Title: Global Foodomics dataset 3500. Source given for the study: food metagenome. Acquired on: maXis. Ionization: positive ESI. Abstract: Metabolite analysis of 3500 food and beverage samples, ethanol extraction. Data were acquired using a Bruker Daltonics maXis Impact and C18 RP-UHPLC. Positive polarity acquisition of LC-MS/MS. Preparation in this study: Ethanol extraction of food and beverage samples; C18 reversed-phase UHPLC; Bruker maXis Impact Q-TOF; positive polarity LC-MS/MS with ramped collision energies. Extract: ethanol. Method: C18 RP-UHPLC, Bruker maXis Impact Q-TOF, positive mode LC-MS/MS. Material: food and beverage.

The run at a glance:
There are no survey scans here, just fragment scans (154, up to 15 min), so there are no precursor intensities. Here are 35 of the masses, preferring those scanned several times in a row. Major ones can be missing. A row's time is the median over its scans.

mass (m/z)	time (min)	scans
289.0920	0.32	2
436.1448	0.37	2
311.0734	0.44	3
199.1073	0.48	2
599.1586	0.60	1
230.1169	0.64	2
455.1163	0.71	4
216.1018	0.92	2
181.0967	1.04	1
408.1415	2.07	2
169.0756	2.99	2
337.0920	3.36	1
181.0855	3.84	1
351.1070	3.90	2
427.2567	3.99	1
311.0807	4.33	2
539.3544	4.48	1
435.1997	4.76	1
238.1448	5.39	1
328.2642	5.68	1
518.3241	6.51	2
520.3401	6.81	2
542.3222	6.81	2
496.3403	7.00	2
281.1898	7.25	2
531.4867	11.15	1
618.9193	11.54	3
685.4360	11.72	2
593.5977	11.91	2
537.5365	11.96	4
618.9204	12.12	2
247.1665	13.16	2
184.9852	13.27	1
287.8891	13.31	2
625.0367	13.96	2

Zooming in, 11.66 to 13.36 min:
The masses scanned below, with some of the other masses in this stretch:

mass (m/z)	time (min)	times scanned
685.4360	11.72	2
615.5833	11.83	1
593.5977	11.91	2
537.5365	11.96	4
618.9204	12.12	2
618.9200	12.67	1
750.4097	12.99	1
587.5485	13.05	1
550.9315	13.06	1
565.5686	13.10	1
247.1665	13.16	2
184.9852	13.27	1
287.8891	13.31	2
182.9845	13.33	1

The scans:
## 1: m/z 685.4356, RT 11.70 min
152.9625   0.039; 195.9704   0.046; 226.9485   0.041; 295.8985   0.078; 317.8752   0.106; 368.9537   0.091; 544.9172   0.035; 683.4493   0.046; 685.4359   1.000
Tentative composition C42H63NaO4P+. This ion alone may not settle the call.

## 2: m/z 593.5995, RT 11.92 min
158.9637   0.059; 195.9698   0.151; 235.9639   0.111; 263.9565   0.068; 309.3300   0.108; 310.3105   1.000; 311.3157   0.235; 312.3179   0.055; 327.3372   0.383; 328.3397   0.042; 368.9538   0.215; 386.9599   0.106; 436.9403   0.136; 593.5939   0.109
Likely CCCCCCCCCCCCCCCCCC(=O)NCCNC(=O)CCCCCCCCCCCCCCCCC or a close isomer (C38H76N2O2, [M+H]+). Class: Fatty Acyls.
Peaks: m/z 310.3105 C20H40NO+; m/z 327.3372 C20H43N2O+; m/z 593.5939 C38H77N2O2+ (precursor)

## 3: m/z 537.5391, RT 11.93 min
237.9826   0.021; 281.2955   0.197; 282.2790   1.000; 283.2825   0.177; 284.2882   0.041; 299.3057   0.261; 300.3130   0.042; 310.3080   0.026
Tentatively N-[2-(hexadecanoylamino)ethyl]hexadecanamide, CCCCCCCCCCCCCCCC(=O)NCCNC(=O)CCCCCCCCCCCCCCC or a related isomer (C34H68N2O2, [M+H]+). Class: Fatty Acyls.
Peaks: m/z 281.2955 C18H37N2+; m/z 282.2790 C18H36NO+; m/z 299.3057 C18H39N2O+

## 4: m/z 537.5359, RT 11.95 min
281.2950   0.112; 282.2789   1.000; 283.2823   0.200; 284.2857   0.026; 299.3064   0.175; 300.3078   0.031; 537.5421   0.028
Tentatively N-[2-(hexadecanoylamino)ethyl]hexadecanamide, CCCCCCCCCCCCCCCC(=O)NCCNC(=O)CCCCCCCCCCCCCCC or a related isomer (C34H68N2O2, [M+H]+).
Peaks: m/z 281.2950 C18H37N2+; m/z 282.2789 C18H36NO+; m/z 299.3064 C18H39N2O+

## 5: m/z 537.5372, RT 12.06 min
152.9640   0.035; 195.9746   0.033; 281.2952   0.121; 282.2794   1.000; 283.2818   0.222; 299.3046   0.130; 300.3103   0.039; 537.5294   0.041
Tentatively N-[2-(hexadecanoylamino)ethyl]hexadecanamide, CCCCCCCCCCCCCCCC(=O)NCCNC(=O)CCCCCCCCCCCCCCC or a related isomer (C34H68N2O2, [M+H]+). Class: Fatty Acyls.
Peaks: m/z 281.2952 C18H37N2+; m/z 282.2794 C18H36NO+; m/z 299.3046 C18H39N2O+; m/z 537.5294 C34H69N2O2+ (precursor)

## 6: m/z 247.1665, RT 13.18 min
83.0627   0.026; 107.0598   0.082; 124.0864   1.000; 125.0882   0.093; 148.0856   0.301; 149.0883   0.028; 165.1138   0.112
Tentative composition C12H19N6+.
Peaks: m/z 107.0598 C6H7N2+; m/z 124.0864 C6H10N3+; m/z 148.0856 C8H10N3+ loss of C4H9N3; m/z 165.1138 C8H13N4+ loss of C4H6N2

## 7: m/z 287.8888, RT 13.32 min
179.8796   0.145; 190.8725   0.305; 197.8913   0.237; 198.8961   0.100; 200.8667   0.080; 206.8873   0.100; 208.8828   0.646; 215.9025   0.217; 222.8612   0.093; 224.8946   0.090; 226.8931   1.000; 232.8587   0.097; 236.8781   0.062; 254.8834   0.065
Likely inorganic or metal-containing ion.

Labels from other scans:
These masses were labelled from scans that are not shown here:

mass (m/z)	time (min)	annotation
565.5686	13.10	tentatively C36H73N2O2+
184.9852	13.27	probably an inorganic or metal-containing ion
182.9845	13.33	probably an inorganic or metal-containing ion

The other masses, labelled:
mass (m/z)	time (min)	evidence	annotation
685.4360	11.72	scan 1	tentatively C42H63NaO4P+
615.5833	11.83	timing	probably [M+Na]+ of the molecule that gives 593.5977 (C38H76N2O2), usually a lab contaminant
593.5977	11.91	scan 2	likely CCCCCCCCCCCCCCCCCC(=O)NCCNC(=O)CCCCCCCCCCCCCCCCC or an isomer, C38H76N2O2 [M+H]+, usually a lab contaminant
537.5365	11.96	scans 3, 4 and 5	tentatively N-[2-(hexadecanoylamino)ethyl]hexadecanamide or an isomer, C34H68N2O2 [M+H]+, usually a lab contaminant
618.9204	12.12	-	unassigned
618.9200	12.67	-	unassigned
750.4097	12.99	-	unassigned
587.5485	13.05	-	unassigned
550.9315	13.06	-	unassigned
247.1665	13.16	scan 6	tentatively C12H19N6+
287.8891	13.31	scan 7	probably an inorganic or metal-containing ion

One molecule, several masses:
- At 11.91 min, 2 masses probably come from one molecule, likely CCCCCCCCCCCCCCCCCC(=O)NCCNC(=O)CCCCCCCCCCCCCCCCC or an isomer (C38H76N2O2), usually a lab contaminant: 593.5977 [M+H]+ and 615.5833 [M+Na]+.